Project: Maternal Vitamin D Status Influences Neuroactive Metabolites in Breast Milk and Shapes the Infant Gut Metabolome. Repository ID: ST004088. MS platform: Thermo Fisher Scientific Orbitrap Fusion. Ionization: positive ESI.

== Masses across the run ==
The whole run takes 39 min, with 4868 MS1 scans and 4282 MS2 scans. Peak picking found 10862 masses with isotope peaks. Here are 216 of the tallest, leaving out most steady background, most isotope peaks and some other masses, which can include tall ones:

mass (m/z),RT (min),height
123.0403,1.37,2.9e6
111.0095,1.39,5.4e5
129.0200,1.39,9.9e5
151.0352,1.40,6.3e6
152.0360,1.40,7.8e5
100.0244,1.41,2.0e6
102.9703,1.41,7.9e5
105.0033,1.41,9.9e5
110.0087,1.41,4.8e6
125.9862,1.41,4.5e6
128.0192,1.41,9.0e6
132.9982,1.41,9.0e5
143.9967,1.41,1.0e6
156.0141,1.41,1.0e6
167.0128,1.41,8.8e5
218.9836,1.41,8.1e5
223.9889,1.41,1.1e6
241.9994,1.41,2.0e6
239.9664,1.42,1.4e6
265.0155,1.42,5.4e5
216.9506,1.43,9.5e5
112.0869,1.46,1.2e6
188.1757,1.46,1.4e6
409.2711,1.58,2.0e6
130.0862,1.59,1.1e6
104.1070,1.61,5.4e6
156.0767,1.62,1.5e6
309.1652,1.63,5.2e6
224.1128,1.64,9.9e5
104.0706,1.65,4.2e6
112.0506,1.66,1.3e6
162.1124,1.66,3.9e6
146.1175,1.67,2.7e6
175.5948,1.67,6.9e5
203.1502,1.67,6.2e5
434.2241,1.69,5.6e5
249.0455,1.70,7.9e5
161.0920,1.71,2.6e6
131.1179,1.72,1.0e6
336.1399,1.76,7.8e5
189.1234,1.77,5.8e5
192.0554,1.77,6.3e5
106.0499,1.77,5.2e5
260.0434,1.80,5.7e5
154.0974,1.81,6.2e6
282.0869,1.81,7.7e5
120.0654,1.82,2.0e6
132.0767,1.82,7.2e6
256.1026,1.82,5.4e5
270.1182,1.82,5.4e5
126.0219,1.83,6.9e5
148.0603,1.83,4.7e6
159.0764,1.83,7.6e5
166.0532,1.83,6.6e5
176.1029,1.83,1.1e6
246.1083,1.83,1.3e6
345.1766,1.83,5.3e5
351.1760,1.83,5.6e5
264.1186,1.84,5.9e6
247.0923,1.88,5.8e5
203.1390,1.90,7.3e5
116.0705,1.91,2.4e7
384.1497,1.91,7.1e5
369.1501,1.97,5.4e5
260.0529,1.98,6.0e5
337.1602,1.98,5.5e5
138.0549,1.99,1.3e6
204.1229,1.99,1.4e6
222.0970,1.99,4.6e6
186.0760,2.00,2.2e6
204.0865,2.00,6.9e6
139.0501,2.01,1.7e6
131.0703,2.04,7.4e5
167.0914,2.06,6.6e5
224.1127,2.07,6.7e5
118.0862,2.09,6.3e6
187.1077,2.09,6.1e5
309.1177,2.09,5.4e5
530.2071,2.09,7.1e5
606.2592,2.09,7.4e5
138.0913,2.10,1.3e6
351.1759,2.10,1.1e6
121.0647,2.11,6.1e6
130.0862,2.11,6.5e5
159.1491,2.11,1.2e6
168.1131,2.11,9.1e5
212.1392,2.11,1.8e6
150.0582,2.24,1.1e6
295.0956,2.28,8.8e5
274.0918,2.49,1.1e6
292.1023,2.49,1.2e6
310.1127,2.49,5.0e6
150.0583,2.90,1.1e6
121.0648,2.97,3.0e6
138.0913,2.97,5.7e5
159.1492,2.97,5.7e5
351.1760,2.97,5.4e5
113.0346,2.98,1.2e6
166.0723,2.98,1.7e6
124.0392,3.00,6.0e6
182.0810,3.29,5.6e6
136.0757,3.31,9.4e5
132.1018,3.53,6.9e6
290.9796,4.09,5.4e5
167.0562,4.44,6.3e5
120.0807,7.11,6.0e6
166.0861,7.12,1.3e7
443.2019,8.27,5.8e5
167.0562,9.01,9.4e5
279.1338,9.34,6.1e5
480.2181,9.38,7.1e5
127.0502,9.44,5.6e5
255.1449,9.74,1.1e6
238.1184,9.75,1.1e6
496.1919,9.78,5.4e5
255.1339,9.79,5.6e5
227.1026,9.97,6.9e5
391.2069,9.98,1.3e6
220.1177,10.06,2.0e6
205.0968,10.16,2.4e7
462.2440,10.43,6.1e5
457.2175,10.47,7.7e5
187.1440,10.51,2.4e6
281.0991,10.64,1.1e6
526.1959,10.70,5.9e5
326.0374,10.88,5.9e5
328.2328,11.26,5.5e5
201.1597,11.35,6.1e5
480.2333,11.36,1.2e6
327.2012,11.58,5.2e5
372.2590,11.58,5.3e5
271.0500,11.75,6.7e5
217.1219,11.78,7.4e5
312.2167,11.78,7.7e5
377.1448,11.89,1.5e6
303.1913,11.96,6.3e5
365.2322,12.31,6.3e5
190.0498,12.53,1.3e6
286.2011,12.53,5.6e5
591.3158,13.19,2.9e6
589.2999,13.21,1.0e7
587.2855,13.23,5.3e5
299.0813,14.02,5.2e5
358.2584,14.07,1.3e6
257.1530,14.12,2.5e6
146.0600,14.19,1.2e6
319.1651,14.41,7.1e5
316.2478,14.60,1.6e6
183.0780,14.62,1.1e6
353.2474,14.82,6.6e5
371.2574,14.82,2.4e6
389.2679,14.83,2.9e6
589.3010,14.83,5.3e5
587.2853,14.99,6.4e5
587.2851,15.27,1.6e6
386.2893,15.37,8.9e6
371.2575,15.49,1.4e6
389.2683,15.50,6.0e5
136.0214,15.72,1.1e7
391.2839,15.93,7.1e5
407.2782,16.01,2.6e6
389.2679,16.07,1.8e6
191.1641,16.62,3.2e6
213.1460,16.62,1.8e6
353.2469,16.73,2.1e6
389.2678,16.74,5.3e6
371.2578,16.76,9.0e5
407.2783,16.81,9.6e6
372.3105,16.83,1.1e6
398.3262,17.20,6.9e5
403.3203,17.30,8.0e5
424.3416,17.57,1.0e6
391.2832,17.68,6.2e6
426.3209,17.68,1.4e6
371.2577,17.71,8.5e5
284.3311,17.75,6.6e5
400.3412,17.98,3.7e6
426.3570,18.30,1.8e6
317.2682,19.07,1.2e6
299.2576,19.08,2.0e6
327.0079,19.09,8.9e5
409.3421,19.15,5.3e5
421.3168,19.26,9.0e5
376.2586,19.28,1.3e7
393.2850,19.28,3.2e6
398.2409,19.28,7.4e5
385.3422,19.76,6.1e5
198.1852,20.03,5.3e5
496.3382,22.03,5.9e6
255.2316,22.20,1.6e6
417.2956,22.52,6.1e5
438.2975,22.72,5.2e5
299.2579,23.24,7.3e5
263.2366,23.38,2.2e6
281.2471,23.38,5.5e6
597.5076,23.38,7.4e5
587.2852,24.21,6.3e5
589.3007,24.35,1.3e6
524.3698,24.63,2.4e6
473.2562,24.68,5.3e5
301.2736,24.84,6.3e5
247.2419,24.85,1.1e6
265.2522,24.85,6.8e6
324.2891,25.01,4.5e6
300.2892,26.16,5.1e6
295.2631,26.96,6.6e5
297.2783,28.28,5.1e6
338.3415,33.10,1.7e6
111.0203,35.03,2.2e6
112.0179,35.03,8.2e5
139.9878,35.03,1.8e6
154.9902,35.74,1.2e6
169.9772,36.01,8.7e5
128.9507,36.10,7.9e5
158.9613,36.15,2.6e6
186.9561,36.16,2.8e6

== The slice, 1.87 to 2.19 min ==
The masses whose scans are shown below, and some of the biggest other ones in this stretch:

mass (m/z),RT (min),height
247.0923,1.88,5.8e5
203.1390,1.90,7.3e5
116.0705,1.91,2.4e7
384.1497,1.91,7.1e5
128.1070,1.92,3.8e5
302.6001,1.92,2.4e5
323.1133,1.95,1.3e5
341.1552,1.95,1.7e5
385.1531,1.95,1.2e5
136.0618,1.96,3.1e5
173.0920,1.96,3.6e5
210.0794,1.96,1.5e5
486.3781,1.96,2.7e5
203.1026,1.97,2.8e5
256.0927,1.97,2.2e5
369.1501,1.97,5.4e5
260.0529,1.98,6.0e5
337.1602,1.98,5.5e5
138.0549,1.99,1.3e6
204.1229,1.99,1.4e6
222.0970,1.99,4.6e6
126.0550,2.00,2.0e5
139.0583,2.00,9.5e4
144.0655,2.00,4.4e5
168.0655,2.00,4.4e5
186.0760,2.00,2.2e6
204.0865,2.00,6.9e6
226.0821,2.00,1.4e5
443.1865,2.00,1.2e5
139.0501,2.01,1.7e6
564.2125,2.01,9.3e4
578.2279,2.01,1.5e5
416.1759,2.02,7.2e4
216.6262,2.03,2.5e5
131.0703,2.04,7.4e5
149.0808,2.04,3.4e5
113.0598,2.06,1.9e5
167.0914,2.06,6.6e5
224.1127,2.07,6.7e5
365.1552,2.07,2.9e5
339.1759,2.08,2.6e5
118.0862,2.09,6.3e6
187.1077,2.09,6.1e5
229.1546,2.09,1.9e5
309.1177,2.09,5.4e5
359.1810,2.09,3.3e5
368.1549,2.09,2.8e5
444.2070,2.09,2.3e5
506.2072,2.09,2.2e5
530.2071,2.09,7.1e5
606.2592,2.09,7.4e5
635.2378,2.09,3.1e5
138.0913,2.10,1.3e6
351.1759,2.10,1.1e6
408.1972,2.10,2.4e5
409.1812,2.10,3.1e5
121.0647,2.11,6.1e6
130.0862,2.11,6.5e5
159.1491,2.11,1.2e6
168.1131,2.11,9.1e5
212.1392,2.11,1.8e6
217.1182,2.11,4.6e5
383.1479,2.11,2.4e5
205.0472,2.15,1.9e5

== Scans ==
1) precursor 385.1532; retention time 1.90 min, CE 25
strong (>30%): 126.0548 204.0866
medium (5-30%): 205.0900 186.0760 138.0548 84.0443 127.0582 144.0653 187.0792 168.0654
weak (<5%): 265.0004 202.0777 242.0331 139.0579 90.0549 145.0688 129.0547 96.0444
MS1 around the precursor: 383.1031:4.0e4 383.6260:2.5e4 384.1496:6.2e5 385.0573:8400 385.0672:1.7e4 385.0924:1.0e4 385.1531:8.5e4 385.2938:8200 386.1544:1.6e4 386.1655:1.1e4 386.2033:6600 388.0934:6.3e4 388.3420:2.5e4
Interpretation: Gal.beta.1-4GlcNAc, CC(=O)NC1C(O)OC(CO)C(OC2OC(CO)C(O)C(O)C2O)C1O or a close isomer (C14H25NO11, [M+H]+). Likely class: Organooxygen compounds. What was isolated is the M+1 isotope of that ion.

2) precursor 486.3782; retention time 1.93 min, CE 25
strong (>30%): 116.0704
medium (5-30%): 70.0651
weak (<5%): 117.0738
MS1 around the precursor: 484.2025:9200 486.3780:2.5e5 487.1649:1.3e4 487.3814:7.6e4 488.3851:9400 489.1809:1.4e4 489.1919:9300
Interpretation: Ranked ion formulas (unconfirmed): C27H52NO6+, score 0.89. If C27H52NO6+: fragments: 116.0704 C5H10NO2+, 70.0651 C4H8N+. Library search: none.

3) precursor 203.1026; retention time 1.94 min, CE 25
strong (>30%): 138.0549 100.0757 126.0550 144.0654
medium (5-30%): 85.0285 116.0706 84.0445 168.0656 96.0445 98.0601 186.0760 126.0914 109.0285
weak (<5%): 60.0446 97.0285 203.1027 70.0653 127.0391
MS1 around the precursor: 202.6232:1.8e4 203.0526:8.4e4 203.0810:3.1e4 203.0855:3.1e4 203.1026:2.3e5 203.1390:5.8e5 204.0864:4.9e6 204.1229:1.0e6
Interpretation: [M+H-H2O]+ of C8H16N2O5; best candidate, uncertain: 2-acetamido-2-deoxy-beta-d-glucosylamine, CC(=O)NC1C(N)OC(CO)C(O)C1O. Likely class: Organooxygen compounds. The spectrum may be mixed.
Structure candidates for C8H16N2O5 [M+H-H2O]+, most likely first:
- 2-acetamido-2-deoxy-beta-d-glucosylamine, CC(=O)NC1C(N)OC(CO)C(O)C1O: 0.67
- something else: 0.33
Assigned peaks:
- 60.0446 C2H6NO+
- 84.0445 C4H6NO+
- 85.0285 C4H5O2+
- 96.0445 C5H6NO+
- 97.0285 C5H5O2+
- 98.0601 C5H8NO+
- 100.0757 C5H10NO+
- 109.0285 C6H5O2+
- 116.0706 C5H10NO2+ (loss of C3H5NO2)
- 126.0550 C6H8NO2+ (loss of C2H7NO2)
- 126.0914 C7H12NO+ (loss of CH3NO3)
- 138.0549 C7H8NO2+
- 144.0654 C6H10NO3+ (loss of C2H5NO)
- 168.0656 C8H10NO3+ (loss of H2O + NH3)
- 186.0760 C8H12NO4+ (loss of NH3)
- 203.1027 C8H15N2O4+ precursor

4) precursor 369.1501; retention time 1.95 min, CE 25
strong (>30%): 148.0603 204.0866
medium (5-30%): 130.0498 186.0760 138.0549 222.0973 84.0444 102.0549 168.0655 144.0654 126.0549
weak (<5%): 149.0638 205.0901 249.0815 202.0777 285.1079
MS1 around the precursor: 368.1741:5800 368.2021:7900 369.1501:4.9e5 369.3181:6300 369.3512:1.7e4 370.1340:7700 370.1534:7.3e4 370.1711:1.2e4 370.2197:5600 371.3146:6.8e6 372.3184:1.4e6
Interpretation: Ion formula probably C13H25N2O10+.
Assigned peaks:
- 84.0444 C4H6NO+
- 102.0549 C4H8NO2+
- 126.0549 C6H8NO2+
- 130.0498 C5H8NO3+
- 138.0549 C7H8NO2+
- 144.0654 C6H10NO3+
- 148.0603 C5H10NO4+
- 168.0655 C8H10NO3+
- 186.0760 C8H12NO4+
- 204.0866 C8H14NO5+
- 222.0973 C8H16NO6+

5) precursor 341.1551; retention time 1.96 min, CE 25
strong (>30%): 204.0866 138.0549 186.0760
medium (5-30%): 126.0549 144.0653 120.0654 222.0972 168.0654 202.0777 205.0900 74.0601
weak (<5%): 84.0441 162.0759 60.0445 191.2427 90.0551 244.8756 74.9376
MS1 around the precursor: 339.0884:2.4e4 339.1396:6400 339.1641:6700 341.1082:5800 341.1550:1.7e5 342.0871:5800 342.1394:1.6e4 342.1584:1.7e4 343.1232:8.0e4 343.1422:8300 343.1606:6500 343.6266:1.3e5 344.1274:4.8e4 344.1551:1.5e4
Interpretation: Ion formula probably C12H25N2O9+.
Assigned peaks:
- 74.0601 C3H8NO+
- 120.0654 C4H10NO3+
- 126.0549 C6H8NO2+
- 138.0549 C7H8NO2+
- 144.0653 C6H10NO3+
- 168.0654 C8H10NO3+
- 186.0760 C8H12NO4+
- 204.0866 C8H14NO5+
- 222.0972 C8H16NO6+

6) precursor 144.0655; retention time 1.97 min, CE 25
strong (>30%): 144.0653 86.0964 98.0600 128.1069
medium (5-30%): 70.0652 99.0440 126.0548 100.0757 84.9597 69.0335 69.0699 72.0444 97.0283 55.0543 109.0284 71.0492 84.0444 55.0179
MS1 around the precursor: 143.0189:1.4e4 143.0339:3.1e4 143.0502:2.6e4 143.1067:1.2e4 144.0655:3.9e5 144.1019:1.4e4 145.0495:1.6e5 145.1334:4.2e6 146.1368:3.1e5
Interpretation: Ion formula probably C6H10NO3+. May be an in-source fragment.
Assigned peaks:
- 55.0179 C3H3O+ (loss of C3H7NO2)
- 55.0543 C4H7+ (loss of C2H3NO3)
- 69.0335 C4H5O+ (loss of C2H5NO2)
- 69.0699 C5H9+ (loss of CHNO3)
- 70.0652 C4H8N+ (loss of C2H2O3)
- 71.0492 C4H7O+ (loss of C2H3NO2)
- 72.0444 C3H6NO+ (loss of C3H4O2)
- 84.0444 C4H6NO+ (loss of C2H4O2)
- 97.0283 C5H5O2+ (loss of CH5NO)
- 98.0600 C5H8NO+ (loss of CH2O2)
- 99.0440 C5H7O2+ (loss of CH3NO)
- 100.0757 C5H10NO+ (loss of CO2)
- 109.0284 C6H5O2+ (loss of H2O + NH3)
- 126.0548 C6H8NO2+ (loss of H2O)
- 144.0653 C6H10NO3+ precursor

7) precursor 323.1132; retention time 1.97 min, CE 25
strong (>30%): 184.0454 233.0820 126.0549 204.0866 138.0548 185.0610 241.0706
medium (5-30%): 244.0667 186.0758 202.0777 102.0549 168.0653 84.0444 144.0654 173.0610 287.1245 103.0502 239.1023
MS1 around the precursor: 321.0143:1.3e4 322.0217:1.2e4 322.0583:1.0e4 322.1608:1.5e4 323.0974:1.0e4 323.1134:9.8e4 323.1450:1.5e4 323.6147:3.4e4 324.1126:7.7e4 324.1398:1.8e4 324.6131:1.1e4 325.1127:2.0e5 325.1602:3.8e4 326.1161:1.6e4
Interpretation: By mass alone: 168.0653 C8H10NO3+, 144.0654 C6H10NO3+, 138.0548 C7H8NO2+, 126.0549 C6H8NO2+, 103.0502 C3H7N2O2+, 102.0549 C4H8NO2+, 84.0444 C4H6NO+. No formula scored well. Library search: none.

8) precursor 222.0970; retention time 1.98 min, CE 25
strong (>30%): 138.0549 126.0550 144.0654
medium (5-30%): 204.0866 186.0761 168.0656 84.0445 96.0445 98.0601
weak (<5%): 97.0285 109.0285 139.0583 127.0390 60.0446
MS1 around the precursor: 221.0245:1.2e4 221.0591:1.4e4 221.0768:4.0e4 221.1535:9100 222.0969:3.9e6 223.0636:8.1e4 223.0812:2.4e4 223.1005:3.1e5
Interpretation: Level 2: N-acetylglucosamine | C8H15NO6 | [M+H]+ | CC(=O)NC1C(O)OC(CO)C(O)C1O Could also be N-Acetyl-D-Mannosamine (CC(O)=NC(C=O)C(O)C(O)C(O)CO).
Assigned peaks:
- 60.0446 C2H6NO+
- 84.0445 C4H6NO+
- 96.0445 C5H6NO+
- 97.0285 C5H5O2+
- 98.0601 C5H8NO+
- 109.0285 C6H5O2+
- 126.0550 C6H8NO2+
- 127.0390 C6H7O3+
- 138.0549 C7H8NO2+
- 144.0654 C6H10NO3+ (loss of C2H6O3)
- 168.0656 C8H10NO3+ (loss of 3 H2O)
- 186.0761 C8H12NO4+ (loss of 2 H2O)
- 204.0866 C8H14NO5+ (loss of H2O)

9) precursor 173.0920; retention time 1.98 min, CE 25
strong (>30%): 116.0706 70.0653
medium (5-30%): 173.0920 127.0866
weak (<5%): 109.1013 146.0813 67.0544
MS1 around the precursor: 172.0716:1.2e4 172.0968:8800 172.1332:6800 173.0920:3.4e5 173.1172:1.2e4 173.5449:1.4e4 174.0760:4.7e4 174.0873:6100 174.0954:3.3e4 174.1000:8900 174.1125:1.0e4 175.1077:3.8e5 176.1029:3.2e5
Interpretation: [M+H]+ of C7H12N2O3; probably Glycyl-L-proline, NCC(=O)N1CCCC1C(=O)O or a near isomer. Likely class: Carboxylic acids and derivatives.
Assigned peaks:
- 70.0653 C4H8N+
- 116.0706 C5H10NO2+ (loss of C2H3NO)
- 127.0866 C6H11N2O+ (loss of CH2O2)
- 173.0920 C7H13N2O3+ precursor

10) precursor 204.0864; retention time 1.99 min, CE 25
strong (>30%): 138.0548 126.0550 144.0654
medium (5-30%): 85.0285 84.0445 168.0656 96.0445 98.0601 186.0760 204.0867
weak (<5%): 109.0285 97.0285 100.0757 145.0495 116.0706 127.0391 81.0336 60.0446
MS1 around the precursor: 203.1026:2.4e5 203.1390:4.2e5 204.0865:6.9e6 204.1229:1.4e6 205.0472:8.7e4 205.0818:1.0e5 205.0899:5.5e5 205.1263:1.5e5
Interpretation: Elutes with scan 8, and together they fit one molecule, C8H15NO6, as [M+H]+ there and [M+H-H2O]+ here. That would make the ion C8H14NO5+.
Assigned peaks:
- 84.0445 C4H6NO+
- 85.0285 C4H5O2+
- 96.0445 C5H6NO+
- 97.0285 C5H5O2+
- 98.0601 C5H8NO+
- 109.0285 C6H5O2+
- 126.0550 C6H8NO2+ (loss of C2H6O3)
- 138.0548 C7H8NO2+
- 144.0654 C6H10NO3+ (loss of C2H4O2)
- 168.0656 C8H10NO3+ (loss of 2 H2O)
- 186.0760 C8H12NO4+ (loss of H2O)
- 204.0867 C8H14NO5+ precursor

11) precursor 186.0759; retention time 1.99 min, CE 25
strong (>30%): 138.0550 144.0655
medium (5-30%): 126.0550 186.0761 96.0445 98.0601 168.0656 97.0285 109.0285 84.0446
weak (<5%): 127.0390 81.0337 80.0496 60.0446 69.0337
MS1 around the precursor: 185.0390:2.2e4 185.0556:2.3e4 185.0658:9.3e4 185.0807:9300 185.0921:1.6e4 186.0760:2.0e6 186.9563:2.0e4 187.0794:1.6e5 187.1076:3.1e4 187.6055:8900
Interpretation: Comes out with scan 8, and the two masses fit one molecule, C8H15NO6, as [M+H]+ there and [M+H-2H2O]+ here. So this ion is probably C8H12NO4+.
Assigned peaks:
- 84.0446 C4H6NO+
- 96.0445 C5H6NO+ (loss of C3H6O3)
- 97.0285 C5H5O2+ (loss of C3H7NO2)
- 98.0601 C5H8NO+ (loss of C3H4O3)
- 109.0285 C6H5O2+ (loss of C2H7NO2)
- 126.0550 C6H8NO2+ (loss of C2H4O2)
- 127.0390 C6H7O3+ (loss of C2H5NO)
- 138.0550 C7H8NO2+ (loss of CH4O2)
- 144.0655 C6H10NO3+ (loss of C2H2O)
- 168.0656 C8H10NO3+ (loss of H2O)
- 186.0761 C8H12NO4+ precursor

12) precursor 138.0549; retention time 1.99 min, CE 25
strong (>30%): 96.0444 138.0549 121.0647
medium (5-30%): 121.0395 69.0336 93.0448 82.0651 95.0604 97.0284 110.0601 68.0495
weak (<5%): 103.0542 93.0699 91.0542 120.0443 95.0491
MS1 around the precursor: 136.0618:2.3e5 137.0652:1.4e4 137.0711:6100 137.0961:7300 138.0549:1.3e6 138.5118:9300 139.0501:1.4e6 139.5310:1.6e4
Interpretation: Elutes with scan 8, whose fragments include this mass, so it may be a piece formed before the scan. Without that clue: The ion is C7H8NO2+. May be an in-source fragment.
Assigned peaks:
- 68.0495 C4H6N+ (loss of C3H2O2)
- 69.0336 C4H5O+ (loss of C3H3NO)
- 82.0651 C5H8N+ (loss of C2O2)
- 96.0444 C5H6NO+ (loss of C2H2O)
- 97.0284 C5H5O2+ (loss of C2H3N)
- 110.0601 C6H8NO+ (loss of CO)
- 138.0549 C7H8NO2+ precursor

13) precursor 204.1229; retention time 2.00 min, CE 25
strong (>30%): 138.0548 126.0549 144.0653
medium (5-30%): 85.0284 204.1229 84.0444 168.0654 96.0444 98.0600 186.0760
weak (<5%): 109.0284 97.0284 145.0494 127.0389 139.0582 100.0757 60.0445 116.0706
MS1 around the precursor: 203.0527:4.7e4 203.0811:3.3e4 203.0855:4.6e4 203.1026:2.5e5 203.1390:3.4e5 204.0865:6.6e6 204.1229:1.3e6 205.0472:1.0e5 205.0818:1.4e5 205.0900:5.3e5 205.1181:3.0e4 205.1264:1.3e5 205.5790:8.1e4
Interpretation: The ion is C9H18NO4+.
Structure candidates for C9H19NO5 [M+H-H2O]+, most likely first:
- 3,4,5,6-tetrahydroxy-2-(propan-2-ylamino)hexanal, CC(C)NC(C=O)C(O)C(O)C(O)CO: 0.06
- 6-(hydroxymethyl)-3-(propan-2-ylamino)oxane-2,4,5-triol, CC(C)NC1C(O)OC(CO)C(O)C1O: 0.06
- something else: 0.88
Assigned peaks:
- 84.0444 C4H6NO+
- 85.0284 C4H5O2+
- 96.0444 C5H6NO+
- 97.0284 C5H5O2+
- 98.0600 C5H8NO+
- 109.0284 C6H5O2+
- 126.0549 C6H8NO2+
- 138.0548 C7H8NO2+
- 144.0653 C6H10NO3+ (loss of C3H8O)
- 204.1229 C9H18NO4+ precursor

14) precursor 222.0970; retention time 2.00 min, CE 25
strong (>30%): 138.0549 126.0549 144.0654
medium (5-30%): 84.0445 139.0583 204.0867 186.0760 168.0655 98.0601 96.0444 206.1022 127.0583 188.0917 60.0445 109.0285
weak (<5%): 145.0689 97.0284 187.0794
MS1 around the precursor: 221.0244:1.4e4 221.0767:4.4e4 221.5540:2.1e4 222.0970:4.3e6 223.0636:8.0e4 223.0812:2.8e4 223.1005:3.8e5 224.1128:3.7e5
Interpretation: Neutral formula C8H15NO6 ([M+H]+); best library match N-acetylglucosamine, SMILES CC(=O)NC1C(O)OC(CO)C(O)C1O. The spectrum does not separate it from N-Acetyl-D-Mannosamine (CC(O)=NC(C=O)C(O)C(O)C(O)CO).
Assigned peaks:
- 60.0445 C2H6NO+
- 84.0445 C4H6NO+
- 96.0444 C5H6NO+
- 97.0284 C5H5O2+
- 98.0601 C5H8NO+
- 109.0285 C6H5O2+
- 126.0549 C6H8NO2+
- 138.0549 C7H8NO2+
- 144.0654 C6H10NO3+ (loss of C2H6O3)
- 168.0655 C8H10NO3+ (loss of 3 H2O)
- 186.0760 C8H12NO4+ (loss of 2 H2O)
- 204.0867 C8H14NO5+ (loss of H2O)

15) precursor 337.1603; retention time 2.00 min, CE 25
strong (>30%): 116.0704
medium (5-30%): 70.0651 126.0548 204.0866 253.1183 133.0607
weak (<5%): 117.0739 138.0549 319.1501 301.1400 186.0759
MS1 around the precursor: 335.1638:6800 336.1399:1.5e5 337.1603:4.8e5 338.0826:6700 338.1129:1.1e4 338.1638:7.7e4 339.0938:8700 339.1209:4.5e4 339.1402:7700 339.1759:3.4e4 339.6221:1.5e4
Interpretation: Ion formula probably C13H25N2O8+.
Structure candidates for C13H24N2O8 [M+H]+, most likely first:
- CC(=O)NC1C(O)OC(CO)C(O)C1OC(C)CNCC(=O)O: 0.43
- something else: 0.57
Assigned peaks:
- 70.0651 C4H8N+
- 116.0704 C5H10NO2+
- 126.0548 C6H8NO2+
- 133.0607 C4H9N2O3+
- 204.0866 C8H14NO5+
- 253.1183 C12H17N2O4+

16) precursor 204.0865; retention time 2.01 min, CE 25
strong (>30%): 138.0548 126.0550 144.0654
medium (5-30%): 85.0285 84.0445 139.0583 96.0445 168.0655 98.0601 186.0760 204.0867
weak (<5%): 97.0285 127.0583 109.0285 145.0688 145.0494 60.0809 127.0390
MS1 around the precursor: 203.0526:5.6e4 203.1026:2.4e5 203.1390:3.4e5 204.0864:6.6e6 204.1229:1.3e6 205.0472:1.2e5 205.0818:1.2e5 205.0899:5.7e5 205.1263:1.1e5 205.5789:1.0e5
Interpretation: Comes out with scan 8, and together they fit one molecule, C8H15NO6, as [M+H]+ there and [M+H-H2O]+ here. So this ion is probably C8H14NO5+.
Assigned peaks:
- 84.0445 C4H6NO+
- 85.0285 C4H5O2+
- 96.0445 C5H6NO+
- 97.0285 C5H5O2+
- 98.0601 C5H8NO+
- 109.0285 C6H5O2+
- 126.0550 C6H8NO2+ (loss of C2H6O3)
- 138.0548 C7H8NO2+
- 144.0654 C6H10NO3+ (loss of C2H4O2)
- 145.0494 C6H9O4+ (loss of C2H5NO)
- 168.0655 C8H10NO3+ (loss of 2 H2O)
- 186.0760 C8H12NO4+ (loss of H2O)
- 204.0867 C8H14NO5+ precursor

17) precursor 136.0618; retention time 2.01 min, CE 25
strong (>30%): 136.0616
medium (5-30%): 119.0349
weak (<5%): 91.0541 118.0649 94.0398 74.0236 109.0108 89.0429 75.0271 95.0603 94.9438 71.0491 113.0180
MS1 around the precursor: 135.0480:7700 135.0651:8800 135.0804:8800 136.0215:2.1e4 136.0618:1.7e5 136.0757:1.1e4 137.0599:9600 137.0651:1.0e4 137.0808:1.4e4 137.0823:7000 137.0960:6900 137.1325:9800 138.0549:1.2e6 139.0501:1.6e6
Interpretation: The ion is C5H6N5+.

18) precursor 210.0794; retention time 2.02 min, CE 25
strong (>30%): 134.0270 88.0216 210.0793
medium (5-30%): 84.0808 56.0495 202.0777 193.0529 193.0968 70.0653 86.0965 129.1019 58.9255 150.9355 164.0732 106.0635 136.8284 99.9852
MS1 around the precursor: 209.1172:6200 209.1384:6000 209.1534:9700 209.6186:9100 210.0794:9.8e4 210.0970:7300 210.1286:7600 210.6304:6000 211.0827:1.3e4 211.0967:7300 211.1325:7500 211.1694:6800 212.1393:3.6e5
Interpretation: The ion is C7H16NO4S+.
Structure candidates for C7H15NO4S [M+H]+, most likely first:
- 2-amino-4-(2,3-dihydroxypropylsulfanyl)butanoic acid, NC(CCSCC(O)CO)C(=O)O: 0.29
- something else: 0.71
Assigned peaks:
- 56.0495 C3H6N+
- 70.0653 C4H8N+
- 84.0808 C5H10N+
- 86.0965 C5H12N+
- 88.0216 C3H6NS+
- 99.9852 C3H2NOS+
- 134.0270 C4H8NO2S+ (loss of C3H8O2)
- 164.0732 C6H14NO2S+ (loss of CH2O2)
- 193.0529 C7H13O4S+ (loss of NH3)
- 210.0793 C7H16NO4S+ precursor

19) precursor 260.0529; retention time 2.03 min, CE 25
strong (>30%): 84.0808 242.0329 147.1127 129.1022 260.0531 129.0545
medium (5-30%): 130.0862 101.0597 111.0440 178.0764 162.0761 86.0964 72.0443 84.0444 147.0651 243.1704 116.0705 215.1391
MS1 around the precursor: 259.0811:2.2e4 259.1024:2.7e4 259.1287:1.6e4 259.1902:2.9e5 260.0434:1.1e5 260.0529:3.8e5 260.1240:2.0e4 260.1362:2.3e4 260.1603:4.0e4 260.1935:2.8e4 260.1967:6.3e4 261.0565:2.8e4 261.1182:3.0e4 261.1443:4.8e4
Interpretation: Elutes with scan 8, and the two masses fit one molecule, C8H15NO6, as [M+H]+ there and [M+K]+ here. The ion is then C8H15KNO6+.
Assigned peaks:
- 72.0443 C3H6NO+
- 84.0444 C4H6NO+
- 84.0808 C5H10N+
- 86.0964 C5H12N+
- 101.0597 C5H9O2+
- 111.0440 C6H7O2+
- 116.0705 C5H10NO2+
- 129.0545 C6H9O3+
- 130.0862 C6H12NO2+
- 147.0651 C6H11O4+
- 162.0761 C6H12NO4+ (loss of C2H3KO2)
- 260.0531 C8H15KNO6+ precursor

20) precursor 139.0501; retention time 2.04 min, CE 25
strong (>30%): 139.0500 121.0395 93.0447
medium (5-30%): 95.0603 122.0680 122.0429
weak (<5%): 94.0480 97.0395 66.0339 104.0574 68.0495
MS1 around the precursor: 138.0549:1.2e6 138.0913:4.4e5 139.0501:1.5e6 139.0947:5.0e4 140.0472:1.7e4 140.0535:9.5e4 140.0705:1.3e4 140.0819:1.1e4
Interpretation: [M+H]+, C6H6N2O2, O=C(O)C=Cc1c[nH]cn1, Urocanic acid [level 2]. Belongs to Organoheterocyclic compounds / Azoles.
Assigned peaks:
- 66.0339 C4H4N+ (loss of C2H3NO2)
- 93.0447 C5H5N2+ (loss of CH2O2)
- 95.0603 C5H7N2+ (loss of CO2)
- 97.0395 C4H5N2O+ (loss of C2H2O)
- 121.0395 C6H5N2O+ (loss of H2O)
- 139.0500 C6H7N2O2+ precursor

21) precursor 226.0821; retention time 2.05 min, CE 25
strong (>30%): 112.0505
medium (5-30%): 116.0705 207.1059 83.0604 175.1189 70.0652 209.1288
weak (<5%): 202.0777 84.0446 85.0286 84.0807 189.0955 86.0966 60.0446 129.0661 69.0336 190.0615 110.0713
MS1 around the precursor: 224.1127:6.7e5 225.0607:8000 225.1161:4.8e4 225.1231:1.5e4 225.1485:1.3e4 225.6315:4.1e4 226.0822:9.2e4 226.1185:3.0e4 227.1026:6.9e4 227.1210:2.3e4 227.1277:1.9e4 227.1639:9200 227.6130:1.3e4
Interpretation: [M+H]+ of C9H11N3O4; best candidate, uncertain: Ancitabine, N=c1ccn2c(n1)OC1C(O)C(CO)OC12. The spectrum may be mixed.
Structure candidates for C9H11N3O4 [M+H]+, most likely first:
- Ancitabine, N=c1ccn2c(n1)OC1C(O)C(CO)OC12: 0.55
- 3'-deoxy-3',4'-didehydro-cytidine, Nc1ccn(C2OC(CO)=CC2O)c(=O)n1: 0.08
- N=c1ccn2c(n1)OCC1C(O)C(O)OC12: 0.08
- N=c1ccn2c(n1)OC1C(CO)C(O)OC12: 0.07
- something else: 0.22
Assigned peaks:
- 70.0652 C4H8N+
- 83.0604 C4H7N2+
- 112.0505 C4H6N3O+
- 116.0705 C5H10NO2+

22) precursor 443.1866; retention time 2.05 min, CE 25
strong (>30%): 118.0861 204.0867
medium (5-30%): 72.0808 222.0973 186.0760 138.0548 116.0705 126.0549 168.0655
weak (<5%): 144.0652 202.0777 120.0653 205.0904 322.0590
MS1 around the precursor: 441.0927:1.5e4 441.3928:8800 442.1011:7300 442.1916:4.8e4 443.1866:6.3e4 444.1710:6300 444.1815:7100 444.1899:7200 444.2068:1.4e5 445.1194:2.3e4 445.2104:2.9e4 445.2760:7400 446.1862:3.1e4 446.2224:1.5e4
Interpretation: The ion is C16H31N2O12+. Likely class: Organooxygen compounds. Another ion of the same compound would help confirm this.
Assigned peaks:
- 72.0808 C4H10N+
- 116.0705 C5H10NO2+
- 118.0861 C5H12NO2+
- 126.0549 C6H8NO2+
- 138.0548 C7H8NO2+
- 168.0655 C8H10NO3+
- 186.0760 C8H12NO4+
- 204.0867 C8H14NO5+
- 222.0973 C8H16NO6+

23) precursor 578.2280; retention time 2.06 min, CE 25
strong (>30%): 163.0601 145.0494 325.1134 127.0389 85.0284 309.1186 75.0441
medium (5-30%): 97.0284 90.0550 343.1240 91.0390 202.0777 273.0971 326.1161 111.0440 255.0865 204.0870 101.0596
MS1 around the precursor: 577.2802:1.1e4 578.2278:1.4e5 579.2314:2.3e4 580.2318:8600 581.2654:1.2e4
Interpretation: Ion formula probably C21H40NO17+.
Assigned peaks:
- 75.0441 C3H7O2+
- 85.0284 C4H5O2+
- 91.0390 C3H7O3+
- 97.0284 C5H5O2+
- 101.0596 C5H9O2+
- 111.0440 C6H7O2+
- 127.0389 C6H7O3+
- 145.0494 C6H9O4+
- 163.0601 C6H11O5+
- 204.0870 C8H14NO5+
- 255.0865 C12H15O6+
- 273.0971 C12H17O7+
- 309.1186 C12H21O9+
- 325.1134 C12H21O10+
- 343.1240 C12H23O11+

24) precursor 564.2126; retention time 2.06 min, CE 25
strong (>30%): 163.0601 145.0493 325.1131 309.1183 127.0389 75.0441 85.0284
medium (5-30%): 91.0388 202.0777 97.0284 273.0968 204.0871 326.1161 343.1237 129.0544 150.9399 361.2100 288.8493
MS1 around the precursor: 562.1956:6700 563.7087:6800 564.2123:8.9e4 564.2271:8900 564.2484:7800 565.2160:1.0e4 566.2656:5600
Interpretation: By mass alone: 163.0601 C6H11O5+, 145.0493 C6H9O4+, 129.0544 C6H9O3+, 127.0389 C6H7O3+, 97.0284 C5H5O2+, 91.0388 C3H7O3+, 85.0284 C4H5O2+, 75.0441 C3H7O2+. No formula scored well. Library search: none.

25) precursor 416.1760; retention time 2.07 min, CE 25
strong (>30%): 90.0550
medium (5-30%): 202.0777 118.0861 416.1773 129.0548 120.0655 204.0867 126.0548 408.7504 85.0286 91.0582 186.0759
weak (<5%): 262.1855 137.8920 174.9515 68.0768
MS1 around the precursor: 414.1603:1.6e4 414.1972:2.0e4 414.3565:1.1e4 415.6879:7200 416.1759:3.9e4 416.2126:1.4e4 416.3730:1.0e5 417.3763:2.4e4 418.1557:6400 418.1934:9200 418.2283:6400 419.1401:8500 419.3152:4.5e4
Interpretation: [M+H]+ of C15H29NO12; a weak lead is NC(COC1C(CO)OC(O)C(O)C1O)COC1C(CO)OC(O)C(O)C1O or something close to it. A better scan would help confirm this. The spectrum may be mixed.
Assigned peaks:
- 85.0286 C4H5O2+
- 90.0550 C3H8NO2+
- 118.0861 C5H12NO2+
- 120.0655 C4H10NO3+
- 126.0548 C6H8NO2+
- 129.0548 C6H9O3+
- 186.0759 C8H12NO4+
- 204.0867 C8H14NO5+
- 416.1773 C15H30NO12+ precursor

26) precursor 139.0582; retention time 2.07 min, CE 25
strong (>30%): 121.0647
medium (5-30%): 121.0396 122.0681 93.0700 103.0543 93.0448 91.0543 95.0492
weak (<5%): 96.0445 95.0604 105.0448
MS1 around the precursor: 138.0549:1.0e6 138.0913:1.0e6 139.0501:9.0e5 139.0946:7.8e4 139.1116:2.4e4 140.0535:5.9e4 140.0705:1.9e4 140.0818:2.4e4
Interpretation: The ion is C7H8NO2+. What was isolated is the M+1 isotope of that ion. The spectrum may be mixed.

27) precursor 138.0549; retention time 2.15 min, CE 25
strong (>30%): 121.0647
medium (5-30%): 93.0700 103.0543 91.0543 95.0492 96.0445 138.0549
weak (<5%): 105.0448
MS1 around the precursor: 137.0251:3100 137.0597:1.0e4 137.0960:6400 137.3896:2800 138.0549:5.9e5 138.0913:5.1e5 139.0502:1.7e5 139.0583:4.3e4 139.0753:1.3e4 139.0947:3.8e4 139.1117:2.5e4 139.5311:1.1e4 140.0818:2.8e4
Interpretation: Appears at about the same time as scan 8, whose fragments include this mass, so it may be a piece formed before the scan. From this scan alone: The ion is C7H8NO2+. May be an in-source fragment. Some main peaks are unassigned, so the spectrum may be mixed.

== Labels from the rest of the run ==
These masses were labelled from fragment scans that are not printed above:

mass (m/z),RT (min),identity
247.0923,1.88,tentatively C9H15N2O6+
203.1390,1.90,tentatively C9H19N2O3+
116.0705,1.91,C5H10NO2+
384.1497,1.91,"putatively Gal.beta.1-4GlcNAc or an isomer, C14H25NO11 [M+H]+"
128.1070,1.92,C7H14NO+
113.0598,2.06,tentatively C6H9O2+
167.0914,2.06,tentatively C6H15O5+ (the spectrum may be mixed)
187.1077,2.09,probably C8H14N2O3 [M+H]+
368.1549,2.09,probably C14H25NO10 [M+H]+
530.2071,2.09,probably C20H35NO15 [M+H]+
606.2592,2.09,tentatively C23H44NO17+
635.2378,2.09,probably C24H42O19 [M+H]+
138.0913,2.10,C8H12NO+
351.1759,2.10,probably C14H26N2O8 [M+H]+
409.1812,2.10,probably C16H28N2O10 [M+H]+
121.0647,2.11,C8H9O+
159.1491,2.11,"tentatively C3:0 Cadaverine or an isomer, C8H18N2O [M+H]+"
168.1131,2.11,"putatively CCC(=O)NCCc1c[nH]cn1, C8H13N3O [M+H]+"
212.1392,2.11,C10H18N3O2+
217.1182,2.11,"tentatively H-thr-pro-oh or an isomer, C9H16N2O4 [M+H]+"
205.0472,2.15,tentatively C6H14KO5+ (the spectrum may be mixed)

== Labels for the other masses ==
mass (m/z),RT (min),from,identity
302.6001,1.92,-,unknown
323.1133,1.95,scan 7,unknown
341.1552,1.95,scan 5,tentatively C12H25N2O9+
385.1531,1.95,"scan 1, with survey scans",probably an isotope peak of 384.1497
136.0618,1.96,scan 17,probably C5H6N5+
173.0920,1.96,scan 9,"likely Glycyl-L-proline or an isomer, C7H12N2O3 [M+H]+"
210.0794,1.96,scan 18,C7H16NO4S+
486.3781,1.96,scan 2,unknown
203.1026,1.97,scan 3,"tentatively 2-acetamido-2-deoxy-beta-d-glucosylamine, C8H16N2O5 [M+H-H2O]+ (the spectrum may be mixed)"
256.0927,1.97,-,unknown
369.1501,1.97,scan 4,tentatively C13H25N2O10+
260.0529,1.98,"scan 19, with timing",probably [M+K]+ of the molecule that gives 222.0970 (putatively N-acetylglucosamine or an isomer)
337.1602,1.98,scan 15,tentatively C13H25N2O8+
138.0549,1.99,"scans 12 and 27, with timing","C7H8NO2+, probably an in-source fragment of the molecule that gives 222.0970 (putatively N-acetylglucosamine or an isomer)"
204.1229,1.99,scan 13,C9H18NO4+
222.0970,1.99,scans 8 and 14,"putatively N-acetylglucosamine or an isomer, C8H15NO6 [M+H]+"
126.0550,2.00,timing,probably an in-source fragment of the molecule that gives 222.0970 (putatively N-acetylglucosamine or an isomer)
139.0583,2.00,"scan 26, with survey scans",probably an isotope peak of 138.0549
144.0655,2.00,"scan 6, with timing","C6H10NO3+, probably an in-source fragment of the molecule that gives 222.0970 (putatively N-acetylglucosamine or an isomer)"
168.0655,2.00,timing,probably an in-source fragment of the molecule that gives 222.0970 (putatively N-acetylglucosamine or an isomer)
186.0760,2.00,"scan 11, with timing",probably [M+H-2H2O]+ of the molecule that gives 222.0970 (putatively N-acetylglucosamine or an isomer)
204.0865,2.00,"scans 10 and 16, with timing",probably [M+H-H2O]+ of the molecule that gives 222.0970 (putatively N-acetylglucosamine or an isomer)
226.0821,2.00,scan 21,"tentatively Ancitabine, C9H11N3O4 [M+H]+ (the spectrum may be mixed)"
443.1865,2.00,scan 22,probably C16H31N2O12+
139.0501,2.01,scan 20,"putatively Urocanic acid, C6H6N2O2 [M+H]+"
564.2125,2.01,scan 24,unknown
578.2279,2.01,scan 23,tentatively C21H40NO17+
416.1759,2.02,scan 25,"tentatively NC(COC1C(CO)OC(O)C(O)C1O)COC1C(CO)OC(O)C(O)C1O or an isomer, C15H29NO12 [M+H]+ (the spectrum may be mixed)"
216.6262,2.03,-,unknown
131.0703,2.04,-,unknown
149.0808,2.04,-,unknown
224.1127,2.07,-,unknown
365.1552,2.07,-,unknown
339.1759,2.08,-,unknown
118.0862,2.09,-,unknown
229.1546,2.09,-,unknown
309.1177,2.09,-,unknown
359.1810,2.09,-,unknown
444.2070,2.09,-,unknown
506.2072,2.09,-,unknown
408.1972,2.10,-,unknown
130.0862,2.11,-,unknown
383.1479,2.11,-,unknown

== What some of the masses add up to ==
- At 1.99 min, 8 masses probably come from one molecule, putatively N-acetylglucosamine or an isomer (C8H15NO6): 222.0970 [M+H]+, 260.0529 [M+K]+, 204.0865 [M+H-H2O]+, 186.0760 [M+H-2H2O]+, 126.0550 fragment, 138.0549 fragment, 144.0655 fragment and 168.0655 fragment.